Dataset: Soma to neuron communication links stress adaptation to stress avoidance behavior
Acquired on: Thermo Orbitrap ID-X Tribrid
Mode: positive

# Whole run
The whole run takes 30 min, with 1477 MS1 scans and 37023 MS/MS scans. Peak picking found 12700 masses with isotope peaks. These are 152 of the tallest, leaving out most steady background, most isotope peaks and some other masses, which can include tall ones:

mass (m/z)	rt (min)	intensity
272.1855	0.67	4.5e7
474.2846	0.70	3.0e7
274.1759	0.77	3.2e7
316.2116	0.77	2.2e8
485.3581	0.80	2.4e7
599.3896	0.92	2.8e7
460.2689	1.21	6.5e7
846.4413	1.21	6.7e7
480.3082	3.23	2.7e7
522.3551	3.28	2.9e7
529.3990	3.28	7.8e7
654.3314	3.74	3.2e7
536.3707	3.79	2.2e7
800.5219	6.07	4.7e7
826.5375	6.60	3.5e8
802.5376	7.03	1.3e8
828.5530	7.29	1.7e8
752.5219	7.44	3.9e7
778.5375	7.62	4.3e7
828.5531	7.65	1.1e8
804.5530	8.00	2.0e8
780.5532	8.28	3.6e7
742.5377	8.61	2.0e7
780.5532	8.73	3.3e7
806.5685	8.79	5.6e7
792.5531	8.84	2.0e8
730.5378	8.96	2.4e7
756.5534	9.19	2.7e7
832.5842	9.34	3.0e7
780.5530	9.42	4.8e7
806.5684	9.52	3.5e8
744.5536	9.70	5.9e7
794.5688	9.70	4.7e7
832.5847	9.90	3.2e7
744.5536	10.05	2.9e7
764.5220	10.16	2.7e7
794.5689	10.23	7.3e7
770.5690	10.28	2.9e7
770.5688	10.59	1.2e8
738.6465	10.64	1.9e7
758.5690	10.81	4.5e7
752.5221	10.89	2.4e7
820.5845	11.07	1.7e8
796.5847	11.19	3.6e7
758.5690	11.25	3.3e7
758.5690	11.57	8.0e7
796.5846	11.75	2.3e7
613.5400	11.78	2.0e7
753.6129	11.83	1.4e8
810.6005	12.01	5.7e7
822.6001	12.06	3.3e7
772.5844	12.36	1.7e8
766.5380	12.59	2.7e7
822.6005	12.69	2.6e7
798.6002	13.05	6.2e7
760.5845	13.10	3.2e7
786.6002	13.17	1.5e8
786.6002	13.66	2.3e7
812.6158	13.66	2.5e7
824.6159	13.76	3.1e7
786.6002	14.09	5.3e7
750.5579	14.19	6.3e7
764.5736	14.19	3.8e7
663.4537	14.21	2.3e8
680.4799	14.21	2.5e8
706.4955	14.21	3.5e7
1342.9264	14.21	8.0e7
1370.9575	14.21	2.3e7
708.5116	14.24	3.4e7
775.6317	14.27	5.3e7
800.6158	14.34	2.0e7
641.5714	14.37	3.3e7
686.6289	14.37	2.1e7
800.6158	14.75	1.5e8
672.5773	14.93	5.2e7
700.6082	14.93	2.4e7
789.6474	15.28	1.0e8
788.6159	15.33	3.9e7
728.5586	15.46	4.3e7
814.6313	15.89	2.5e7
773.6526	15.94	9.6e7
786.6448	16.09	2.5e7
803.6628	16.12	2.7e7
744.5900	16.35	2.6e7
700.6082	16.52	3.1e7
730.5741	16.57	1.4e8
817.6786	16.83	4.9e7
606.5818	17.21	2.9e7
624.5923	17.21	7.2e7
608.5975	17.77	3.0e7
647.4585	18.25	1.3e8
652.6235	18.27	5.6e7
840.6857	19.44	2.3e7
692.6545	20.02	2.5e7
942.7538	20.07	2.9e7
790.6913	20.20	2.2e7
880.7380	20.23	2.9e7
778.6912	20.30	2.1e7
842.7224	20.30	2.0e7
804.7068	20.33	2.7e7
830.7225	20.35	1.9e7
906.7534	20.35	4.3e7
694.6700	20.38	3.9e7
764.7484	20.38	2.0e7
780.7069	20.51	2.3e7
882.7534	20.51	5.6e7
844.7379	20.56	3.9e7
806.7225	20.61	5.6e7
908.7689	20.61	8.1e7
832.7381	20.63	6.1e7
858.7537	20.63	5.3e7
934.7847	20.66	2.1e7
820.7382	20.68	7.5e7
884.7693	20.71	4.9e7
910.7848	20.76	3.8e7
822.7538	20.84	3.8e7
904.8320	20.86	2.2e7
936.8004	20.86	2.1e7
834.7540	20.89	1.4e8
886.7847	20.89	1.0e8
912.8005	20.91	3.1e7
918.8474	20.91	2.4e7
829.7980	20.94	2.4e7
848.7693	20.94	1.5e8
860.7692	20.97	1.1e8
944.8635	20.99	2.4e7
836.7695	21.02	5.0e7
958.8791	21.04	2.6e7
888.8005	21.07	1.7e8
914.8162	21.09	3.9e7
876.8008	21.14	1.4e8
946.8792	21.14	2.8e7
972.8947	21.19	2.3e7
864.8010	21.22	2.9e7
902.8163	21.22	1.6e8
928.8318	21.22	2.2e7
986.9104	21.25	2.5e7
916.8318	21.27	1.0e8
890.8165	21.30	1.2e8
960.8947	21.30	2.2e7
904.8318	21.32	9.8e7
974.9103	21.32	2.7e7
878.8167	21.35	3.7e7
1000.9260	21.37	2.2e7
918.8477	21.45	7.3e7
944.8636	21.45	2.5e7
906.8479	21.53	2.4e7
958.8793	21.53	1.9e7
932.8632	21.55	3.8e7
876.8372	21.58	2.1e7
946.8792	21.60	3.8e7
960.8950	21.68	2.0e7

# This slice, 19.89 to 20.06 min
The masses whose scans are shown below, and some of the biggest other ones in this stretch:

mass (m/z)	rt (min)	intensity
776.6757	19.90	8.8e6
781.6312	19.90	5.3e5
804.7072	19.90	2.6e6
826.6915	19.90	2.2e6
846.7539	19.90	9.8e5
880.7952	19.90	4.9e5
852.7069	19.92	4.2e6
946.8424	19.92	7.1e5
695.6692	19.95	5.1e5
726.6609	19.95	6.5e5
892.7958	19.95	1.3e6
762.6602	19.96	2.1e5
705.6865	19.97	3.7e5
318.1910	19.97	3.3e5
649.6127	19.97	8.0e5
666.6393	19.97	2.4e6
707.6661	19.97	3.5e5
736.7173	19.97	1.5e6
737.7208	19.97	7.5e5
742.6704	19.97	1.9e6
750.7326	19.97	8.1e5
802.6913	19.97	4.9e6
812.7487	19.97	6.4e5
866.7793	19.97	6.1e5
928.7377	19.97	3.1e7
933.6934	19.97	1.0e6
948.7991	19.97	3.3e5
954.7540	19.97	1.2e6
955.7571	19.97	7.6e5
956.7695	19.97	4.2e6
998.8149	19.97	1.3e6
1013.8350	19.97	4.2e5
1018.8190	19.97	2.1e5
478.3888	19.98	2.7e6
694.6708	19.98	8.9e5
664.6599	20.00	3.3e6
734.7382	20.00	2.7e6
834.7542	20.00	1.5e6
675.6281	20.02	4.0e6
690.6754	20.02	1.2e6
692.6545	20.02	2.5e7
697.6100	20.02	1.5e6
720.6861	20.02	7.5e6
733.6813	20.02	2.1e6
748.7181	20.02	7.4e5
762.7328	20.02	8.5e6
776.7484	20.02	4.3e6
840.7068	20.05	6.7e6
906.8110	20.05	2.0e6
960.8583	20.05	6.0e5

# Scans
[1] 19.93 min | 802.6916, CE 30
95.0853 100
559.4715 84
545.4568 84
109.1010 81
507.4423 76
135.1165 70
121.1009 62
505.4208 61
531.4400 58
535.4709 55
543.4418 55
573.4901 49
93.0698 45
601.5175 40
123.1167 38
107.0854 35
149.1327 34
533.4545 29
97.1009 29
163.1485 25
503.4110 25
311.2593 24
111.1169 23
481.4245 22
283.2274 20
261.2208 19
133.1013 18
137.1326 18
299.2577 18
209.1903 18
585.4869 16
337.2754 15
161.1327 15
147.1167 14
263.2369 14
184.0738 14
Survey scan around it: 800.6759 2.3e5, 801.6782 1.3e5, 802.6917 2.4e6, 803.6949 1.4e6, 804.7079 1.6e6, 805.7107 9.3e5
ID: Composition C50H92NO6+; not identified further. (p = 0.99). Class: Glycerolipids.
Peak formulas, by exact mass: 601.5175: C39H69O4+ | 585.4869: C38H65O4+ | 559.4715: C36H63O4+ | 545.4568: C35H61O4+ | 535.4709: C34H63O4+ | 533.4545: C34H61O4+ | 531.4400: C34H59O4+ | 481.4245: C30H57O4+ | 337.2754: C24H35N+• | 311.2593: C22H33N+• | 299.2577: C18H35O3+ | 263.2369: C18H31O+ | 261.2208: C18H29O+ | 209.1903: C14H25O+ | 163.1485: C12H19+ | 161.1327: C12H17+ | 149.1327: C11H17+ | 147.1167: C11H15+ | 137.1326: C10H17+ | 135.1165: C10H15+ | 133.1013: C10H13+ | 123.1167: C9H15+ | 121.1009: C9H13+ | 111.1169: C8H15+ | 109.1010: C8H13+ | 107.0854: C8H11+ | 97.1009: C7H13+ | 95.0853: C7H11+ | 93.0698: C7H9+

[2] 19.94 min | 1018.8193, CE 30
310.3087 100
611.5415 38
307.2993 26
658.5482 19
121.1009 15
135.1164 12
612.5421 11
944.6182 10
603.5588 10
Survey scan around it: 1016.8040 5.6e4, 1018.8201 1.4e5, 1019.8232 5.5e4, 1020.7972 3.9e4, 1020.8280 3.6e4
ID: Ion formula probably C61H113NO8P+.

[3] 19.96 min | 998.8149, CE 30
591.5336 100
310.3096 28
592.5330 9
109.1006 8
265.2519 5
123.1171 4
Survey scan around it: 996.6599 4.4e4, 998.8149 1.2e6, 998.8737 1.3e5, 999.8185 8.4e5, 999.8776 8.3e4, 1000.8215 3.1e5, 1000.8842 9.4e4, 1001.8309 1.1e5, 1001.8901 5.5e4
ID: Ion C58H113NO9P+, likely [M+H]+ of C58H112NO9P; structure open. (p = 0.95).
Ranked candidates for C58H112NO9P [M+H]+: CCCCCCCCC=CCCCCCCCC(=O)OC(COC(=O)CCCCCCCCCCCCCCCC)COP(=O)(O)OCCNC(=O)CCCCCCCCCCCCCCCCC (0.11) | CCCCCCCCC=CCCCCCCCC(=O)OCC(COP(=O)(O)OCCNC(=O)CCCCCCCCCCCCCCCCC)OC(=O)CCCCCCCCCCCCCCCC (0.08) | other (0.81)
Peak formulas, by exact mass: 591.5336: C38H71O4+ | 310.3096: C20H40NO+ | 265.2519: C18H33O+ | 109.1006: C8H13+

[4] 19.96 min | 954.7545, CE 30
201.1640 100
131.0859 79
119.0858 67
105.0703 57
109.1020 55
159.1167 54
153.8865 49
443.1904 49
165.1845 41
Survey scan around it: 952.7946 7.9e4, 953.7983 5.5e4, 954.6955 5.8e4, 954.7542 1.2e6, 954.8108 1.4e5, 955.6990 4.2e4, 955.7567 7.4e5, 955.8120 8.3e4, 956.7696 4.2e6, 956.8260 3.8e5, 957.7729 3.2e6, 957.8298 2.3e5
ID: Ion formula probably C62H100NO6+.
Peak formulas, by exact mass: 201.1640: C15H21+ | 159.1167: C12H15+ | 131.0859: C10H11+ | 119.0858: C9H11+ | 105.0703: C8H9+

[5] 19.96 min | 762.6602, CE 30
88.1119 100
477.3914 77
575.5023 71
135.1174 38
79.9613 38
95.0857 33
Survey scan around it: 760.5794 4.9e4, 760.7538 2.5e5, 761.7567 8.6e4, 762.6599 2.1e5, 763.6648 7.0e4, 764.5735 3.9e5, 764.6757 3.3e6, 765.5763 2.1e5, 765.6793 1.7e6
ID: Composition C47H88NO6+; not identified further. (p = 0.97). Class: Glycerolipids.
Peak formulas, by exact mass: 575.5023: C37H67O4+ | 135.1174: C10H15+ | 95.0857: C7H11+

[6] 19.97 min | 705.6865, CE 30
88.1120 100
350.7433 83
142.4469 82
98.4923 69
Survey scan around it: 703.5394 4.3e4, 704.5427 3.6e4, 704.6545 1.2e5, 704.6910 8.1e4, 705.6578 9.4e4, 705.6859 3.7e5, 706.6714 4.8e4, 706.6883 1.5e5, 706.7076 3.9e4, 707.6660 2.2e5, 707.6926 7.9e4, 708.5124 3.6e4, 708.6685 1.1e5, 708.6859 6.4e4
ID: Ion formula probably C45H89N2O3+. This ion alone may not settle the call. Some main peaks are unassigned, so the spectrum may be mixed.

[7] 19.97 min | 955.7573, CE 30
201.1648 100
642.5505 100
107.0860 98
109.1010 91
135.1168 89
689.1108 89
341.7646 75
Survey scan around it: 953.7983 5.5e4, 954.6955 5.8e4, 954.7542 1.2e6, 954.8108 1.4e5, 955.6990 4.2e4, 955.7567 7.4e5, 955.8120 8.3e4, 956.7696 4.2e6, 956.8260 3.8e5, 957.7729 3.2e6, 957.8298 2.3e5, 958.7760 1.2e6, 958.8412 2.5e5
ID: Composition C62H100NO6+; not identified further. The selected precursor is its M+1 isotope peak.

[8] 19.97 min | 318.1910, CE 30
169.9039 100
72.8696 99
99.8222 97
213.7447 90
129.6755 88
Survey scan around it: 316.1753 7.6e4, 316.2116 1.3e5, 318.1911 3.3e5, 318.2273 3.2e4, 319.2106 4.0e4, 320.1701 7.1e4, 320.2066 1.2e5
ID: Ion formula probably C15H28NO6+. A better scan would help confirm this. Some main peaks are unassigned, so the spectrum may be mixed.

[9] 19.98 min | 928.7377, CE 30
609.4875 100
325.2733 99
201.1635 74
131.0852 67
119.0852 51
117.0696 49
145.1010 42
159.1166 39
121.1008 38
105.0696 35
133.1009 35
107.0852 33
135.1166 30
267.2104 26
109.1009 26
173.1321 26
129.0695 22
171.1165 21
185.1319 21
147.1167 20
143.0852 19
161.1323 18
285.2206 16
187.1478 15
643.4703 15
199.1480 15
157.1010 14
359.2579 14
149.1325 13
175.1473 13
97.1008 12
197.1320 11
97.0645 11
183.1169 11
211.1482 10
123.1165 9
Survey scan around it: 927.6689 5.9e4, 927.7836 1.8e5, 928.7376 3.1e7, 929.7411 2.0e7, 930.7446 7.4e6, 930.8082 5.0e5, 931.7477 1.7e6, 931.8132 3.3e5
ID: Level 3: TG 57:11 | C60H94O6 | [M+NH4]+. Sum composition; the individual chains are not resolved.
Peak formulas, by exact mass: 643.4703: C43H63O4+ | 609.4875: C40H65O4+ | 359.2579: C23H35O3+ | 325.2733: C20H37O3+ | 285.2206: C20H29O+ | 267.2104: C20H27+ | 211.1482: C16H19+ | 201.1635: C15H21+ | 199.1480: C15H19+ | 197.1320: C15H17+ | 187.1478: C14H19+ | 185.1319: C14H17+ | 183.1169: C14H15+ | 175.1473: C13H19+ | 173.1321: C13H17+ | 171.1165: C13H15+ | 161.1323: C12H17+ | 159.1166: C12H15+ | 157.1010: C12H13+ | 149.1325: C11H17+ | 147.1167: C11H15+ | 145.1010: C11H13+ | 143.0852: C11H11+ | 135.1166: C10H15+ | 133.1009: C10H13+ | 131.0852: C10H11+ | 129.0695: C10H9+ | 123.1165: C9H15+ | 121.1008: C9H13+ | 119.0852: C9H11+ | 117.0696: C9H9+ | 109.1009: C8H13+ | 107.0852: C8H11+ | 105.0696: C8H9+ | 97.1008: C7H13+ | 97.0645: C6H9O+

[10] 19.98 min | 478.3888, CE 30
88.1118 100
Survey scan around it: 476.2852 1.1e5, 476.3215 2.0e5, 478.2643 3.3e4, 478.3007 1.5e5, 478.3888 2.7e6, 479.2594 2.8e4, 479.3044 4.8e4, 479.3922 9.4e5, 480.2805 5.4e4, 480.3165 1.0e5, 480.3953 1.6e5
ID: Composition C29H52NO4+; not identified further. (p = 0.92). Class: Steroids and steroid derivatives.
Peak formulas, by exact mass: 88.1118: C5H14N+

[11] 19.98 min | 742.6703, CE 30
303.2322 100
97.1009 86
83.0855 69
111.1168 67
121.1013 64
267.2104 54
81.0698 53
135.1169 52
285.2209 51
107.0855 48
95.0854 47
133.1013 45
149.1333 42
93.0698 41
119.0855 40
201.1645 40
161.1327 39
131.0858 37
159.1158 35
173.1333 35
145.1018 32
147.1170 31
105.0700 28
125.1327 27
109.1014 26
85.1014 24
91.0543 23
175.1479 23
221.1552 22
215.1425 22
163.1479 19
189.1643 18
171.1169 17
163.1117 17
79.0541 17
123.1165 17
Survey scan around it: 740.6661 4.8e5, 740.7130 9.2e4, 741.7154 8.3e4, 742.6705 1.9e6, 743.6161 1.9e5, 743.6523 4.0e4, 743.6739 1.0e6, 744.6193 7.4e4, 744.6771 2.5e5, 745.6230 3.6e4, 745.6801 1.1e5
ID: Ion C48H88NO4+, likely [M+NH4]+ of C48H84O4; structure open. (p = 0.87).
Peak formulas, by exact mass: 303.2322: C20H31O2+ | 285.2209: C20H29O+ | 267.2104: C20H27+ | 215.1425: C15H19O+ | 189.1643: C14H21+ | 175.1479: C13H19+ | 171.1169: C13H15+ | 163.1479: C12H19+ | 163.1117: C11H15O+ | 161.1327: C12H17+ | 159.1158: C12H15+ | 147.1170: C11H15+ | 145.1018: C11H13+ | 135.1169: C10H15+ | 133.1013: C10H13+ | 131.0858: C10H11+ | 125.1327: C9H17+ | 123.1165: C9H15+ | 121.1013: C9H13+ | 119.0855: C9H11+ | 111.1168: C8H15+ | 109.1014: C8H13+ | 107.0855: C8H11+ | 105.0700: C8H9+ | 97.1009: C7H13+ | 95.0854: C7H11+ | 93.0698: C7H9+ | 91.0543: C7H7+ | 85.1014: C6H13+ | 83.0855: C6H11+ | 81.0698: C6H9+ | 79.0541: C6H7+

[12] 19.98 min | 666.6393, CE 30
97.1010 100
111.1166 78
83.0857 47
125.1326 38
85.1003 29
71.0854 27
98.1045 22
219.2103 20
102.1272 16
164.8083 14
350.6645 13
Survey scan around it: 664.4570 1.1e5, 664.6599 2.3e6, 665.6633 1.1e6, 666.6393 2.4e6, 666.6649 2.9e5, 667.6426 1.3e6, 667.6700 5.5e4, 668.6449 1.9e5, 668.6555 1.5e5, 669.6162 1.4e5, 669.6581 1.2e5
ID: Composition C42H84NO4+; not identified further. (p = 0.99).
Peak formulas, by exact mass: 219.2103: C16H27+ | 125.1326: C9H17+ | 111.1166: C8H15+ | 97.1010: C7H13+ | 85.1003: C6H13+ | 83.0857: C6H11+ | 71.0854: C5H11+

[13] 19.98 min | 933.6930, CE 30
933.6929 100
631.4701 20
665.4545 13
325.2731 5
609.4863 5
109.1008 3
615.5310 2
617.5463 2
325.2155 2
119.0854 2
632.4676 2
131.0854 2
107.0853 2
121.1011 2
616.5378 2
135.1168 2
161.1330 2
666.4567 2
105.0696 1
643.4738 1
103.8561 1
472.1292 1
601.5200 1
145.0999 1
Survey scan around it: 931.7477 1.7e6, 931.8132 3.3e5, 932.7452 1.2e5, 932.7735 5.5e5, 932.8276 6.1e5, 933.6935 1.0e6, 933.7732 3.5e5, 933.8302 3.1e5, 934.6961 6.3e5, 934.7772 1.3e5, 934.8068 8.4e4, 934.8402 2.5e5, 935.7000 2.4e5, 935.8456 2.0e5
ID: Comes out with scan 9, and the two masses fit one molecule, C60H94O6, as [M+NH4]+ there and [M+Na]+ here. That would make the ion C60H94NaO6+.
Peak formulas, by exact mass: 933.6929: C60H94NaO6+ precursor | 617.5463: C38H74NaO4+ | 615.5310: C38H72NaO4+ | 609.4863: C40H65O4+ | 325.2731: C20H37O3+ | 325.2155: C22H29O2+ | 161.1330: C12H17+ | 145.0999: C11H13+ | 135.1168: C10H15+ | 131.0854: C10H11+ | 121.1011: C9H13+ | 119.0854: C9H11+ | 109.1008: C8H13+ | 107.0853: C8H11+ | 105.0696: C8H9+

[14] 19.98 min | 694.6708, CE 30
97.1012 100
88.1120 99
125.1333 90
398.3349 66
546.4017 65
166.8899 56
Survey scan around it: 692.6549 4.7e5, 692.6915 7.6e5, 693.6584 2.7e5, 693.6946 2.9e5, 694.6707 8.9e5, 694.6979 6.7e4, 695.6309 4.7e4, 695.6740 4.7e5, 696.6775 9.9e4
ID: Ion formula probably C44H88NO4+. A better scan would help confirm this.

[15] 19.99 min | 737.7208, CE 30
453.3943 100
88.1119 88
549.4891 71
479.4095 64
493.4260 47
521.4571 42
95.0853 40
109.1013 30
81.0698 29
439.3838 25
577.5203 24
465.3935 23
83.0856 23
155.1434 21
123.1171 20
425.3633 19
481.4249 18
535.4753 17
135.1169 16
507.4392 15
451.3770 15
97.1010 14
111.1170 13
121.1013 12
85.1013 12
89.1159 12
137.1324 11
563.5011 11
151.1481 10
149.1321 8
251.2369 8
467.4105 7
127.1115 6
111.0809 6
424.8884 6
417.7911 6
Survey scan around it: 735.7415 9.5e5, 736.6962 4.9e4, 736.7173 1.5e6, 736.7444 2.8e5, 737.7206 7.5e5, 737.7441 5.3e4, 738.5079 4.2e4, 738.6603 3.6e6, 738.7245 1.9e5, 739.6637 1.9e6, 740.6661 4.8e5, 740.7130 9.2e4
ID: Ion formula probably C47H94NO4+. The selected precursor is its M+1 isotope peak.

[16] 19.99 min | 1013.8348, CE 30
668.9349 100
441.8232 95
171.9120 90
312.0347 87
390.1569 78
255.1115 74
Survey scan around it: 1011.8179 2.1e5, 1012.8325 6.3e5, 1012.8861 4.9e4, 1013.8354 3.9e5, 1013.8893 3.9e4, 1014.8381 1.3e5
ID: Ion formula probably C59H115NO9P+. The selected precursor is its M+1 isotope peak.

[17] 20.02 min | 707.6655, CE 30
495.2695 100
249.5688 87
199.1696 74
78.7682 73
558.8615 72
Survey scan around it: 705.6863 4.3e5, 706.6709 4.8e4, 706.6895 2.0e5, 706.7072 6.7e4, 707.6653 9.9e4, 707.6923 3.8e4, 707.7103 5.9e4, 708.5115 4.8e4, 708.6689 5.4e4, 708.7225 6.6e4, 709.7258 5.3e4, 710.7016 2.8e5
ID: Ion formula probably C44H87N2O4+. This ion alone may not settle the call. Some main peaks are unassigned, so the spectrum may be mixed.

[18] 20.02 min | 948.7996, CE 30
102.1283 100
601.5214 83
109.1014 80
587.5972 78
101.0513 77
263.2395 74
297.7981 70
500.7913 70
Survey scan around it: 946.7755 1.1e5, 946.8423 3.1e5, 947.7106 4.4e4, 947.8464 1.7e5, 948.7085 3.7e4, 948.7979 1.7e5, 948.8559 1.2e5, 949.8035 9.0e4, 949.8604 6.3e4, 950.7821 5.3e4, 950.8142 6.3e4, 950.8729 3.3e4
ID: Ion formula probably C61H106NO6+. (p = 0.69).
Peak formulas, by exact mass: 601.5214: C42H67NO+• | 109.1014: C8H13+

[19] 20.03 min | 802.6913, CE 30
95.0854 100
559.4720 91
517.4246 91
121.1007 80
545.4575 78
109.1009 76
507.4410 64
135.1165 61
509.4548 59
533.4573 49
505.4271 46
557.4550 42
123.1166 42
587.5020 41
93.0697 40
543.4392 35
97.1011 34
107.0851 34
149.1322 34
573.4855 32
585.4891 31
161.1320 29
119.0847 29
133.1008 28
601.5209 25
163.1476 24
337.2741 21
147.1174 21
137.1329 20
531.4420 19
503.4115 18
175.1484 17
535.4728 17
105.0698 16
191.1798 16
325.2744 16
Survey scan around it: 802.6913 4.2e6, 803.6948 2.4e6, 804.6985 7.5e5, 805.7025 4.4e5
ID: triacylglycerol; TG 47:4; C50H88O6; [M+NH4]+.
Peak formulas, by exact mass: 587.5020: C38H67O4+ | 573.4855: C37H65O4+ | 559.4720: C36H63O4+ | 557.4550: C36H61O4+ | 543.4392: C35H59O4+ | 517.4246: C33H57O4+ | 509.4548: C32H61O4+ | 507.4410: C32H59O4+ | 191.1798: C14H23+ | 175.1484: C13H19+ | 163.1476: C12H19+ | 161.1320: C12H17+ | 149.1322: C11H17+ | 147.1174: C11H15+ | 137.1329: C10H17+ | 135.1165: C10H15+ | 133.1008: C10H13+ | 123.1166: C9H15+ | 121.1007: C9H13+ | 119.0847: C9H11+ | 109.1009: C8H13+ | 107.0851: C8H11+ | 105.0698: C8H9+ | 97.1011: C7H13+ | 95.0854: C7H11+ | 93.0697: C7H9+

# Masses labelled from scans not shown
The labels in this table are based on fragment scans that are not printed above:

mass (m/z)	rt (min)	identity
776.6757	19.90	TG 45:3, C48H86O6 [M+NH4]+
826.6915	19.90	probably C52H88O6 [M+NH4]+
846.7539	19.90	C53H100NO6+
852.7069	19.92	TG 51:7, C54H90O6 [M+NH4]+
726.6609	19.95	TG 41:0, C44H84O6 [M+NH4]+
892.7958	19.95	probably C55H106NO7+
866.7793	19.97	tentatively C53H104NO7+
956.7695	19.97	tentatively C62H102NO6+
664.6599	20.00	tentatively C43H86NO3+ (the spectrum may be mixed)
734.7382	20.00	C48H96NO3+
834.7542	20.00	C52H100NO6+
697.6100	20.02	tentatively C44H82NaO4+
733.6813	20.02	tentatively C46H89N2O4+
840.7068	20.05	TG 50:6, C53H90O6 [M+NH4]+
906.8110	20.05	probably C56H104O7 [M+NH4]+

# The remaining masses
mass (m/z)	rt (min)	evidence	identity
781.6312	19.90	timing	probably [M+Na]+ of the molecule that gives 776.6757 (TG 45:3)
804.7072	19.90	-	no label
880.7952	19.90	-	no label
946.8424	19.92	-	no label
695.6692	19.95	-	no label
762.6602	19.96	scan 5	C47H88NO6+
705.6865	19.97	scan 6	tentatively C45H89N2O3+ (the spectrum may be mixed)
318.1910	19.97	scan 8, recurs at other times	tentatively C15H28NO6+ (the spectrum may be mixed) (perhaps background, or a peak's tail)
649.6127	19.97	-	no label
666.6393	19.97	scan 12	C42H84NO4+
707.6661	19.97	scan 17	tentatively C44H87N2O4+ (the spectrum may be mixed)
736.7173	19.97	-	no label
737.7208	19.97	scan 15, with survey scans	probably an isotope peak of 736.7173
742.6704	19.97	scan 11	probably C48H84O4 [M+NH4]+
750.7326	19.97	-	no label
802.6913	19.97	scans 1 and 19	TG 47:4, C50H88O6 [M+NH4]+
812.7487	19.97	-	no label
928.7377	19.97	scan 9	TG 57:11, C60H94O6 [M+NH4]+
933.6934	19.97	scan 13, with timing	probably [M+Na]+ of the molecule that gives 928.7377 (TG 57:11)
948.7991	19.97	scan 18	tentatively C61H106NO6+
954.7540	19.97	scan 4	tentatively C62H100NO6+
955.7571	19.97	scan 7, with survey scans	probably an isotope peak of 954.7540
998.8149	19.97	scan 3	probably C58H112NO9P [M+H]+
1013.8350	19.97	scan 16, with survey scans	probably an isotope peak of 1012.8317
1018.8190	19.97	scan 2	tentatively C61H113NO8P+
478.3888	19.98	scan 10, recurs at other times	C29H52NO4+ (perhaps background, or a peak's tail)
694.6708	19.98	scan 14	tentatively C44H88NO4+
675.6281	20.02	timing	probably [M+H]+ of the molecule that gives 697.6100 (tentatively C44H82O4)
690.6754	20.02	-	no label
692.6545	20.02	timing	probably [M+NH4]+ of the molecule that gives 697.6100 (tentatively C44H82O4)
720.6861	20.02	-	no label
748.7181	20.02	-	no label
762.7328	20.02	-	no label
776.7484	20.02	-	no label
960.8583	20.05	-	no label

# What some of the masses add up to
- At 19.90 min, 2 masses probably come from one molecule, TG 45:3 (C48H86O6): 776.6757 [M+NH4]+ and 781.6312 [M+Na]+.
- At 19.97 min, 2 masses probably come from one molecule, TG 57:11 (C60H94O6): 928.7377 [M+NH4]+ and 933.6934 [M+Na]+.
- At 20.02 min, 3 masses probably come from one molecule, C44H82O4: 697.6100 [M+Na]+, 675.6281 [M+H]+ and 692.6545 [M+NH4]+.